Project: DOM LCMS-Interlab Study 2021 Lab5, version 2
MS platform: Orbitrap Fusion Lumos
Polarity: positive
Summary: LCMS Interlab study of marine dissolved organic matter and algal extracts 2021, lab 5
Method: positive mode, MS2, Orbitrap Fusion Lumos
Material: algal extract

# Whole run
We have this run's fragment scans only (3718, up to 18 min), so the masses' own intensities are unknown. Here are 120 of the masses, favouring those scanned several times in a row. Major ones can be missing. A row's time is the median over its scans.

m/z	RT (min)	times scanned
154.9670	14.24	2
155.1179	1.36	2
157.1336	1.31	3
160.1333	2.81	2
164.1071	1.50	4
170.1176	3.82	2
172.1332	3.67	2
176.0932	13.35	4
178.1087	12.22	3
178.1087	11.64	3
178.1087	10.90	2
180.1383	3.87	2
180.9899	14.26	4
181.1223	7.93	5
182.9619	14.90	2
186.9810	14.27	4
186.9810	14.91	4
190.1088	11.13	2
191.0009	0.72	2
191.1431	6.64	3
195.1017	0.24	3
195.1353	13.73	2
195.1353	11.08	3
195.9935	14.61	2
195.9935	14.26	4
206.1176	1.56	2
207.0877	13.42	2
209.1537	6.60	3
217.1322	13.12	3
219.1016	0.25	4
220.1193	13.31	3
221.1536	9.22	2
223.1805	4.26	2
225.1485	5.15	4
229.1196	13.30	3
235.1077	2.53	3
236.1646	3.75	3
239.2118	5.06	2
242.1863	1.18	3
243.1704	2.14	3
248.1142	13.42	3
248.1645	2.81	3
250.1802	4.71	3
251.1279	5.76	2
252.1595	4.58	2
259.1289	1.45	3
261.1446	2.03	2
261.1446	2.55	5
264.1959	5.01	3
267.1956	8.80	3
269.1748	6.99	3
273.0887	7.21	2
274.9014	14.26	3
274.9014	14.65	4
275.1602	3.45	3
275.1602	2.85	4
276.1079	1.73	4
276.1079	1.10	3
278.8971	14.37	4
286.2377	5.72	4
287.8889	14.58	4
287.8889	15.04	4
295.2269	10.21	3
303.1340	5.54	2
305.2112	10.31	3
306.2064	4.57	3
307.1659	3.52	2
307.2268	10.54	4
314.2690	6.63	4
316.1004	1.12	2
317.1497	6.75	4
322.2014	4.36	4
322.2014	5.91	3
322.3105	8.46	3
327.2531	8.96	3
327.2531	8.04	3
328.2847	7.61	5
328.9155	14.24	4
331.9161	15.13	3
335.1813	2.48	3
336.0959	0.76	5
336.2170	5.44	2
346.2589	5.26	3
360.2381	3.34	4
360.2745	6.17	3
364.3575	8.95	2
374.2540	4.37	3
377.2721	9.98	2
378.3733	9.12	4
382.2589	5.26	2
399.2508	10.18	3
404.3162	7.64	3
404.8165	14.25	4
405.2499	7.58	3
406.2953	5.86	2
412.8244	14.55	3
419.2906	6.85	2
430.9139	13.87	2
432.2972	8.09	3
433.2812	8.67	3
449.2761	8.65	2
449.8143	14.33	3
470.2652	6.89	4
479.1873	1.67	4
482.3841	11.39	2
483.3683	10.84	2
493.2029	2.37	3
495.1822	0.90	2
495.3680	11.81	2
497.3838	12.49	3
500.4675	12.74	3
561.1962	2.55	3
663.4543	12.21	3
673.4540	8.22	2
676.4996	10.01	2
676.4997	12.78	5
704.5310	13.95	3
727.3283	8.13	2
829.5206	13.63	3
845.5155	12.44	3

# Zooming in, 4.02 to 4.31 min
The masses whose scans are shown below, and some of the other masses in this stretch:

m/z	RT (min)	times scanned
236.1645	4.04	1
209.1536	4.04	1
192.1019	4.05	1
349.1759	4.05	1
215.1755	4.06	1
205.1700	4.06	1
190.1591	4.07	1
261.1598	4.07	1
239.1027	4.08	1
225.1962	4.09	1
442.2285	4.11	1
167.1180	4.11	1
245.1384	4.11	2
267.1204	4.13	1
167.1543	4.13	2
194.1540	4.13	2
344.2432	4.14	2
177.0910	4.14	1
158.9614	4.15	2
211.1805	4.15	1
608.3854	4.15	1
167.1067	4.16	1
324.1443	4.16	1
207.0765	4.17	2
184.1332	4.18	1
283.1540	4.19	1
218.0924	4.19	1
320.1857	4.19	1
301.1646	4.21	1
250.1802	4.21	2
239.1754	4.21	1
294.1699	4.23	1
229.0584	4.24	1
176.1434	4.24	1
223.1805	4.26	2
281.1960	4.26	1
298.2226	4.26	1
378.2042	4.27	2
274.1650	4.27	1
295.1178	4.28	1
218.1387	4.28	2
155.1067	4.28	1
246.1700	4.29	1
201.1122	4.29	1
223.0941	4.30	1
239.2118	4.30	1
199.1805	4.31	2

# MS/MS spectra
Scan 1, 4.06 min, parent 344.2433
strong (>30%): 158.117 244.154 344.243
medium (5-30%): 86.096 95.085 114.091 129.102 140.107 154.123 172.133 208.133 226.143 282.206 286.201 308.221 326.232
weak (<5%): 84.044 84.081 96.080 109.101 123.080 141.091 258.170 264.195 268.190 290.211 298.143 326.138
The ion is C18H34NO5+. (p = 0.99).
Annotated peaks: m/z 86.096 C5H12N+; m/z 95.085 C7H11+; m/z 114.091 C6H12NO+; m/z 140.107 C8H14NO+; m/z 154.123 C9H16NO+; m/z 158.117 C8H16NO2+; m/z 172.133 C9H18NO2+; m/z 226.143 C12H20NO3+; m/z 244.154 C12H22NO4+; m/z 264.195 C16H26NO2+; m/z 282.206 C16H28NO3+ (C2H6O2 lost); m/z 286.201 C15H28NO4+ (C3H6O lost); m/z 290.211 C18H28NO2+ (3 H2O lost); m/z 308.221 C18H30NO3+ (2 H2O lost); m/z 326.232 C18H32NO4+ (H2O lost); m/z 344.243 C18H34NO5+ precursor

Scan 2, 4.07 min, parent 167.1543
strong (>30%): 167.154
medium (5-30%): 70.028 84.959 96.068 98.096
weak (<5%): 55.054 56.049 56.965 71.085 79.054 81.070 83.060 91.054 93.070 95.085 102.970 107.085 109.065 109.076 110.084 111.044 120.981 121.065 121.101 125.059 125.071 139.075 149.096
Best ion formula, uncertain: C10H19N2+. The call may need more than this one scan.

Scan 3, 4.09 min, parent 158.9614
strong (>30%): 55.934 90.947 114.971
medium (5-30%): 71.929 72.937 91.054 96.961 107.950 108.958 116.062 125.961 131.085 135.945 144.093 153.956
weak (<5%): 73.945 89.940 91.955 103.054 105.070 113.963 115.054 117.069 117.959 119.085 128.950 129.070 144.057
Reads as salt cluster ion. (p = 0.80)

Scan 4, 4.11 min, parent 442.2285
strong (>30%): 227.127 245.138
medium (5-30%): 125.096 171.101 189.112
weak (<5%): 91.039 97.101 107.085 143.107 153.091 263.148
A weak lead: MGMG 9:1;O2, C18H32O11, [M+NH4]+. (p = 0.78).
Annotated peaks: m/z 97.101 C7H13+; m/z 125.096 C8H13O+; m/z 171.101 C9H15O3+; m/z 189.112 C9H17O4+; m/z 227.127 C12H19O4+; m/z 245.138 C12H21O5+

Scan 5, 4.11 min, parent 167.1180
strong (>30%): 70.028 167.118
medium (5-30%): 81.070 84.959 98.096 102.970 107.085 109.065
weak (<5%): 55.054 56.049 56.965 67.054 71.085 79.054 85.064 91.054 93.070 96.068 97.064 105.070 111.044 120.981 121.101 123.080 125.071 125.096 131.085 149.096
Ion C9H15N2O+, likely [M+H]+ of C9H14N2O; structure open. (p = 0.83).
Annotated peaks: m/z 55.054 C4H7+; m/z 56.049 C3H6N+; m/z 70.028 C3H4NO+ (C6H11N lost); m/z 79.054 C6H7+ (C3H8N2O lost); m/z 81.070 C6H9+ (C3H6N2O lost); m/z 85.064 C5H9O+ (C4H6N2 lost); m/z 91.054 C7H7+ (C2H8N2O lost); m/z 93.070 C7H9+ (C2H6N2O lost); m/z 98.096 C6H12N+ (C3H3NO lost); m/z 107.085 C8H11+ (CH4N2O lost); m/z 109.065 C7H9O+ (C2H6N2 lost); m/z 125.071 C6H9N2O+ (C3H6 lost); m/z 125.096 C8H13O+ (CH2N2 lost); m/z 167.118 C9H15N2O+ precursor

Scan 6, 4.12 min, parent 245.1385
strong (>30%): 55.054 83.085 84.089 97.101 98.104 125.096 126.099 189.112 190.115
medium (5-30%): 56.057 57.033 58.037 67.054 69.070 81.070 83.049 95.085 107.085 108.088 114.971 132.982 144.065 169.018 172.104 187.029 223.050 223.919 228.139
Ion C12H21O5+, likely [M+H]+ of C12H20O5; structure open. Much of the strong signal is not assigned to this ion.

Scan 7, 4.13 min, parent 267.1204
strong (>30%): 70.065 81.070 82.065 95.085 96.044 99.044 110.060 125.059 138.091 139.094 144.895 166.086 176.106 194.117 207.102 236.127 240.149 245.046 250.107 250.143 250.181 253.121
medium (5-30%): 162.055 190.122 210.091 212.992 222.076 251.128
Fragments with one fitting formula: 138.091 C8H12NO+, 125.059 C7H9O2+, 110.060 C6H8NO+, 99.044 C5H7O2+, 96.044 C5H6NO+, 95.085 C7H11+, 82.065 C5H8N+, 81.070 C6H9+, 70.065 C4H8N+. Commonly read as 70.065 (proline immonium), though other structures fit. Formula: undetermined. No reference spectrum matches.

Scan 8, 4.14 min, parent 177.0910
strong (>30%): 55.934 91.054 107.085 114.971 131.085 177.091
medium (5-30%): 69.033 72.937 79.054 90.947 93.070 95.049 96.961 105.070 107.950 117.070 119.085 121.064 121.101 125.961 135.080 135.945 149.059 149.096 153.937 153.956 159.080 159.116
The ion is C11H13O2+. This ion alone may not settle the call. (p = 0.93).
Annotated peaks: m/z 69.033 C4H5O+; m/z 79.054 C6H7+ (C5H6O2 lost); m/z 91.054 C7H7+ (C4H6O2 lost); m/z 93.070 C7H9+ (C4H4O2 lost); m/z 95.049 C6H7O+ (C5H6O lost); m/z 105.070 C8H9+ (C3H4O2 lost); m/z 107.085 C8H11+ (C3H2O2 lost); m/z 117.070 C9H9+ (C2H4O2 lost); m/z 119.085 C9H11+ (C2H2O2 lost); m/z 121.064 C8H9O+ (C3H4O lost); m/z 121.101 C9H13+ (C2O2 lost); m/z 131.085 C10H11+ (CH2O2 lost); m/z 135.080 C9H11O+ (C2H2O lost); m/z 149.059 C9H9O2+ (C2H4 lost); m/z 149.096 C10H13O+ (CO lost); m/z 159.080 C11H11O+ (H2O lost); m/z 177.091 C11H13O2+ precursor

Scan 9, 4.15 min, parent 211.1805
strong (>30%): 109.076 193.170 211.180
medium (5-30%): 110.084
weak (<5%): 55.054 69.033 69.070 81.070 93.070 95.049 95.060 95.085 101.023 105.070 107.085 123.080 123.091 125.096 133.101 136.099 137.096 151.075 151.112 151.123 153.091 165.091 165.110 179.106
Ion C12H23N2O+, likely [M+H]+ of C12H22N2O; structure open. (p = 0.82).
Annotated peaks: m/z 109.076 C6H9N2+; m/z 125.096 C8H13O+ (C4H10N2 lost); m/z 193.170 C12H21N2+ (H2O lost); m/z 211.180 C12H23N2O+ precursor

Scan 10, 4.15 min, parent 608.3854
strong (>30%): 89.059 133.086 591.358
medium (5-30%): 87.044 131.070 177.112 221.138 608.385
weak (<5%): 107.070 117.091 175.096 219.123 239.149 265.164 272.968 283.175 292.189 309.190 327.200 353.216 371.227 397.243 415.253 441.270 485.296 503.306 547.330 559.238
C26H54O14, [M+NH4]+: HO-PEG13-OH or an isomer (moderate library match). OCCOCCOCCOCCOCCOCCOCCOCCOCCOCCOCCOCCOCCO.
Annotated peaks: m/z 87.044 C4H7O2+; m/z 89.059 C4H9O2+; m/z 117.091 C6H13O2+; m/z 133.086 C6H13O3+; m/z 177.112 C8H17O4+; m/z 219.123 C10H19O5+; m/z 221.138 C10H21O5+; m/z 265.164 C12H25O6+; m/z 309.190 C14H29O7+; m/z 608.385 C26H58NO14+ precursor

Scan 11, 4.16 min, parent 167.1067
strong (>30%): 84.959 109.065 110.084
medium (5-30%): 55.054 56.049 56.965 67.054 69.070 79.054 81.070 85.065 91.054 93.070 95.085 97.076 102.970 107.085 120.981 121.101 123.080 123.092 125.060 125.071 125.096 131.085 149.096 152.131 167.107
Ion C10H15O2+, likely [M+H]+ of C10H14O2; structure open.

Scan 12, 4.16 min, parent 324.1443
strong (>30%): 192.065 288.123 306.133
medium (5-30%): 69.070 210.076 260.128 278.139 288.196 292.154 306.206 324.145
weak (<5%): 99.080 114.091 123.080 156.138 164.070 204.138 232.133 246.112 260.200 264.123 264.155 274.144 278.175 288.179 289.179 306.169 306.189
The ion is C16H22NO6+. (p = 1.00).
Annotated peaks: m/z 69.070 C5H9+; m/z 192.065 C10H10NO3+; m/z 210.076 C10H12NO4+; m/z 260.128 C15H18NO3+ (CH2O2 + H2O lost); m/z 278.139 C15H20NO4+ (CH2O2 lost); m/z 288.123 C16H18NO4+ (2 H2O lost); m/z 306.133 C16H20NO5+ (H2O lost); m/z 324.145 C16H22NO6+ precursor

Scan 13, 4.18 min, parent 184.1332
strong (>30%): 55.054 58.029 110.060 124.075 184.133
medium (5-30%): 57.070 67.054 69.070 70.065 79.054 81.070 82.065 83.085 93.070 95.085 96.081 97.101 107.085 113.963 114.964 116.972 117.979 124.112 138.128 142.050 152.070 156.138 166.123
The ion is C10H18NO2+. (p = 0.99).
Annotated peaks: m/z 55.054 C4H7+; m/z 57.070 C4H9+; m/z 58.029 C2H4NO+; m/z 67.054 C5H7+; m/z 69.070 C5H9+; m/z 70.065 C4H8N+; m/z 79.054 C6H7+; m/z 81.070 C6H9+; m/z 82.065 C5H8N+; m/z 83.085 C6H11+; m/z 93.070 C7H9+ (C3H9NO2 lost); m/z 95.085 C7H11+ (C3H7NO2 lost); m/z 96.081 C6H10N+ (C4H8O2 lost); m/z 97.101 C7H13+ (C3H5NO2 lost); m/z 107.085 C8H11+ (C2H7NO2 lost); m/z 110.060 C6H8NO+ (C4H10O lost); m/z 124.075 C7H10NO+ (C3H8O lost); m/z 124.112 C8H14N+ (C2H4O2 lost); m/z 138.128 C9H16N+ (CH2O2 lost); m/z 156.138 C9H18NO+ (CO lost); m/z 166.123 C10H16NO+ (H2O lost); m/z 184.133 C10H18NO2+ precursor

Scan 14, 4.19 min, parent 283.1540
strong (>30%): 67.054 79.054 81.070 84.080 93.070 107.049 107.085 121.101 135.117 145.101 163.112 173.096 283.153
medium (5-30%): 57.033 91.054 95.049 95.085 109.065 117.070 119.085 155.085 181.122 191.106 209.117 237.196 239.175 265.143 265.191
Neutral losses: H2O to 265.143, C6H10O5 to 121.101. Fragments with one fitting formula: 163.112 C11H15O+, 145.101 C11H13+, 135.117 C10H15+, 121.101 C9H13+, 119.085 C9H11+, 117.070 C9H9+, 109.065 C7H9O+, 107.085 C8H11+, 107.049 C7H7O+, 95.085 C7H11+, 95.049 C6H7O+, 93.070 C7H9+, 91.054 C7H7+, 84.080 C5H10N+, 81.070 C6H9+, 79.054 C6H7+, 67.054 C5H7+, 57.033 C3H5O+. Commonly read as 91.054 (benzyl or tropylium), 84.080 (lysine or pipecolate immonium), though other structures fit. Formula: undetermined. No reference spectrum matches.

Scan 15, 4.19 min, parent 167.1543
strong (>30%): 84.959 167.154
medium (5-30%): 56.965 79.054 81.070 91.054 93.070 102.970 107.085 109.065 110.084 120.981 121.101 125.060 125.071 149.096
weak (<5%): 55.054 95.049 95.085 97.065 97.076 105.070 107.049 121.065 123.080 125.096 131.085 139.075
Best ion formula, uncertain: C10H19N2+. The call may need more than this one scan.

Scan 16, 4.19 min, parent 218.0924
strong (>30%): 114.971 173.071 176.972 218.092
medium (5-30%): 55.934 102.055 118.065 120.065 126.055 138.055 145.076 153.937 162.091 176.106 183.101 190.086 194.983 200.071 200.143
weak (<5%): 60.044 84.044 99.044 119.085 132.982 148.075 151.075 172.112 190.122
Neutral losses: CH3NO to 173.071. Fragments with one fitting formula: 145.076 C9H9N2+, 138.055 C7H8NO2+, 126.055 C6H8NO2+, 118.065 C8H8N+, 102.055 C4H8NO2+. Formula: undetermined. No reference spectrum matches.

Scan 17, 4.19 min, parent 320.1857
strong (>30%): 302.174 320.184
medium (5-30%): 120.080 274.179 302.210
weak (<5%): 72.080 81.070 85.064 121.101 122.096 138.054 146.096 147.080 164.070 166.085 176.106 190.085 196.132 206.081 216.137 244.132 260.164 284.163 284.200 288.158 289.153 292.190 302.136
The ion is C18H26NO4+. (p = 0.99).
Annotated peaks: m/z 72.080 C4H10N+; m/z 81.070 C6H9+; m/z 85.064 C5H9O+; m/z 120.080 C8H10N+; m/z 121.101 C9H13+; m/z 122.096 C8H12N+; m/z 138.054 C7H8NO2+; m/z 146.096 C10H12N+; m/z 147.080 C10H11O+; m/z 164.070 C9H10NO2+; m/z 166.085 C9H12NO2+; m/z 176.106 C11H14NO+; m/z 190.085 C11H12NO2+; m/z 196.132 C11H18NO2+; m/z 206.081 C11H12NO3+; m/z 216.137 C14H18NO+; m/z 244.132 C15H18NO2+ (C3H8O2 lost); m/z 260.164 C16H22NO2+ (C2H4O2 lost); m/z 274.179 C17H24NO2+ (CH2O2 lost); m/z 284.163 C18H22NO2+ (2 H2O lost); m/z 288.158 C17H22NO3+ (CH4O lost); m/z 292.190 C17H26NO3+ (CO lost); m/z 302.174 C18H24NO3+ (H2O lost); m/z 320.184 C18H26NO4+ precursor

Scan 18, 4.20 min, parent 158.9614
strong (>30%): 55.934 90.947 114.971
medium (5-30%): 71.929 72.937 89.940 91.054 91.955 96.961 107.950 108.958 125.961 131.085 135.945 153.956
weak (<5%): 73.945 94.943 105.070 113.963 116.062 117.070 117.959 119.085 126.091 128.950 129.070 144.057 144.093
Reads as salt cluster ion. (p = 0.80)

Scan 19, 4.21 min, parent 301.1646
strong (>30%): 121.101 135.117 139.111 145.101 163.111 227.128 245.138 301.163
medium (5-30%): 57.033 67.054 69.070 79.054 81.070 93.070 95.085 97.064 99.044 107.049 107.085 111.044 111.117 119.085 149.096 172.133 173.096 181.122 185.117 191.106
The ion is C15H25O6+. (p = 0.99).
Annotated peaks: m/z 57.033 C3H5O+; m/z 67.054 C5H7+; m/z 69.070 C5H9+; m/z 79.054 C6H7+; m/z 81.070 C6H9+; m/z 93.070 C7H9+; m/z 95.085 C7H11+; m/z 97.064 C6H9O+; m/z 99.044 C5H7O2+; m/z 107.049 C7H7O+; m/z 107.085 C8H11+; m/z 111.044 C6H7O2+; m/z 111.117 C8H15+; m/z 119.085 C9H11+; m/z 121.101 C9H13+; m/z 135.117 C10H15+; m/z 139.111 C9H15O+; m/z 145.101 C11H13+; m/z 149.096 C10H13O+; m/z 163.111 C11H15O+; m/z 173.096 C12H13O+; m/z 181.122 C11H17O2+; m/z 185.117 C10H17O3+; m/z 191.106 C12H15O2+; m/z 227.128 C12H19O4+ (C3H6O2 lost); m/z 245.138 C12H21O5+ (C3H4O lost); m/z 301.163 C15H25O6+ precursor

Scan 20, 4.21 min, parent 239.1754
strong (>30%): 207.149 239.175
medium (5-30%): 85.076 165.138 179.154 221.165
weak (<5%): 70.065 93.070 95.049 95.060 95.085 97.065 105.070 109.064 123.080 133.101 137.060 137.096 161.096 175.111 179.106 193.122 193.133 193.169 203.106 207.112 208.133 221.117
The ion is C13H23N2O2+. (p = 0.93).
Annotated peaks: m/z 70.065 C4H8N+; m/z 85.076 C4H9N2+; m/z 93.070 C7H9+; m/z 95.049 C6H7O+; m/z 95.060 C5H7N2+; m/z 95.085 C7H11+; m/z 97.065 C6H9O+; m/z 105.070 C8H9+; m/z 109.064 C7H9O+; m/z 123.080 C8H11O+; m/z 133.101 C10H13+; m/z 137.060 C8H9O2+; m/z 137.096 C9H13O+; m/z 161.096 C11H13O+; m/z 165.138 C10H17N2+ (C3H6O2 lost); m/z 175.111 C12H15O+; m/z 179.106 C11H15O2+ (C2H8N2 lost); m/z 179.154 C11H19N2+ (C2H4O2 lost); m/z 193.122 C12H17O2+ (CH6N2 lost); m/z 193.133 C11H17N2O+ (C2H6O lost); m/z 193.169 C12H21N2+ (CH2O2 lost); m/z 207.149 C12H19N2O+ (CH4O lost); m/z 208.133 C12H18NO2+ (CH5N lost); m/z 221.165 C13H21N2O+ (H2O lost); m/z 239.175 C13H23N2O2+ precursor

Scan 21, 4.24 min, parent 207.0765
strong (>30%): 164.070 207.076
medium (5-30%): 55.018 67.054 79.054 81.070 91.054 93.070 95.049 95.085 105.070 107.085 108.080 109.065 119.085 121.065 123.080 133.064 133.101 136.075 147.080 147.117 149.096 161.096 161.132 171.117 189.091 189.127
The ion is C10H11N2O3+. A better scan would help confirm this. (p = 0.97).
Annotated peaks: m/z 55.018 C3H3O+; m/z 67.054 C5H7+; m/z 79.054 C6H7+; m/z 81.070 C6H9+; m/z 91.054 C7H7+; m/z 93.070 C7H9+; m/z 95.049 C6H7O+; m/z 95.085 C7H11+; m/z 105.070 C8H9+; m/z 107.085 C8H11+ (C2N2O3 lost); m/z 108.080 C7H10N+ (C3HNO3 lost); m/z 109.065 C7H9O+ (C3H2N2O2 lost); m/z 119.085 C9H11+ (CN2O3 lost); m/z 121.065 C8H9O+ (C2H2N2O2 lost); m/z 123.080 C8H11O+ (C2N2O2 lost); m/z 133.064 C9H9O+ (CH2N2O2 lost); m/z 136.075 C8H10NO+ (C2HNO2 lost); m/z 164.070 C9H10NO2+ (HNCO lost); m/z 207.076 C10H11N2O3+ precursor

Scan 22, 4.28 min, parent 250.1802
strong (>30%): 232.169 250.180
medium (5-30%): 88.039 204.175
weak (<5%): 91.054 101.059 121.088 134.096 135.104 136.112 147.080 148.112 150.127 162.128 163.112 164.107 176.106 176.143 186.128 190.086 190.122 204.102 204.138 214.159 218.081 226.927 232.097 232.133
Ion C15H24NO2+, likely [M+H]+ of C15H23NO2; structure open. (p = 0.86).
Annotated peaks: m/z 88.039 C3H6NO2+; m/z 147.080 C10H11O+; m/z 148.112 C10H14N+; m/z 163.112 C11H15O+ (C4H9NO lost); m/z 164.107 C10H14NO+ (C5H10O lost); m/z 204.175 C14H22N+ (CH2O2 lost); m/z 214.159 C15H20N+ (2 H2O lost); m/z 232.169 C15H22NO+ (H2O lost); m/z 250.180 C15H24NO2+ precursor

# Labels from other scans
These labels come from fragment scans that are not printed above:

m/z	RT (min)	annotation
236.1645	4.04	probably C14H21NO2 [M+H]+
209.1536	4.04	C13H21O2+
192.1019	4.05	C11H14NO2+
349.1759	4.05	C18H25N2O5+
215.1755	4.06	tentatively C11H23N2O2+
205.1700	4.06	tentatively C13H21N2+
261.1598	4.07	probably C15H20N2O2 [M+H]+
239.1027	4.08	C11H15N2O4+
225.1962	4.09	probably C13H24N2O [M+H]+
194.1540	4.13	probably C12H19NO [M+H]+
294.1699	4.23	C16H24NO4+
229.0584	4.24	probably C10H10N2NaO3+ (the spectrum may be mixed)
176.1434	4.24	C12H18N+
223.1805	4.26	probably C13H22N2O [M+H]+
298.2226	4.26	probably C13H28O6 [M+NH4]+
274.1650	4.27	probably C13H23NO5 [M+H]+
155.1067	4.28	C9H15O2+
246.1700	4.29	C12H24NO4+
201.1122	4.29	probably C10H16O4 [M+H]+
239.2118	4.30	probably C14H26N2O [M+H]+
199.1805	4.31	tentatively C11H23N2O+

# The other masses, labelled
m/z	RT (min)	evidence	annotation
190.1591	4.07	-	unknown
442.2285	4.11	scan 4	tentatively MGMG 9:1;O2, C18H32O11 [M+NH4]+
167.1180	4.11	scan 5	probably C9H14N2O [M+H]+
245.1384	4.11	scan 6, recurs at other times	probably C12H20O5 [M+H]+ (the spectrum may be mixed) (perhaps background, or a peak's tail)
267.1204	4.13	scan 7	unknown
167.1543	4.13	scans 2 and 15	tentatively C10H19N2+
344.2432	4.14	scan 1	C18H34NO5+
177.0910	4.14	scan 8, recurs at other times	probably C11H13O2+ (perhaps background, or a peak's tail)
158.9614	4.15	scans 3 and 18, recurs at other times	probably a salt cluster ion (perhaps background, or a peak's tail)
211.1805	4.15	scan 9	probably C12H22N2O [M+H]+
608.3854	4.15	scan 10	tentatively HO-PEG13-OH or an isomer, C26H54O14 [M+NH4]+, usually a lab contaminant
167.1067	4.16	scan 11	probably C10H14O2 [M+H]+
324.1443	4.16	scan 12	C16H22NO6+
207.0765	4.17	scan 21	probably C10H11N2O3+
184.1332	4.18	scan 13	C10H18NO2+
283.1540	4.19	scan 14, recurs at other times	unknown (perhaps background, or a peak's tail)
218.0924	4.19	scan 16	unknown
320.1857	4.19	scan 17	C18H26NO4+
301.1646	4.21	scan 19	C15H25O6+
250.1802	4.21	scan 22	probably C15H23NO2 [M+H]+
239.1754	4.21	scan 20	C13H23N2O2+
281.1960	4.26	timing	probably [M+H]+ of the molecule that gives 298.2226 (C13H28O6)
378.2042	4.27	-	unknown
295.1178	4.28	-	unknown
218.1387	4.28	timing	probably [M+NH4]+ of the molecule that gives 201.1122 (C10H16O4)
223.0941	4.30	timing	probably [M+Na]+ of the molecule that gives 201.1122 (C10H16O4)

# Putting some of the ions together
- At 4.26 min, 2 masses probably come from one molecule, C13H28O6: 298.2226 [M+NH4]+ and 281.1960 [M+H]+.
- At 4.29 min, 3 masses probably come from one molecule, C10H16O4: 201.1122 [M+H]+, 223.0941 [M+Na]+ and 218.1387 [M+NH4]+.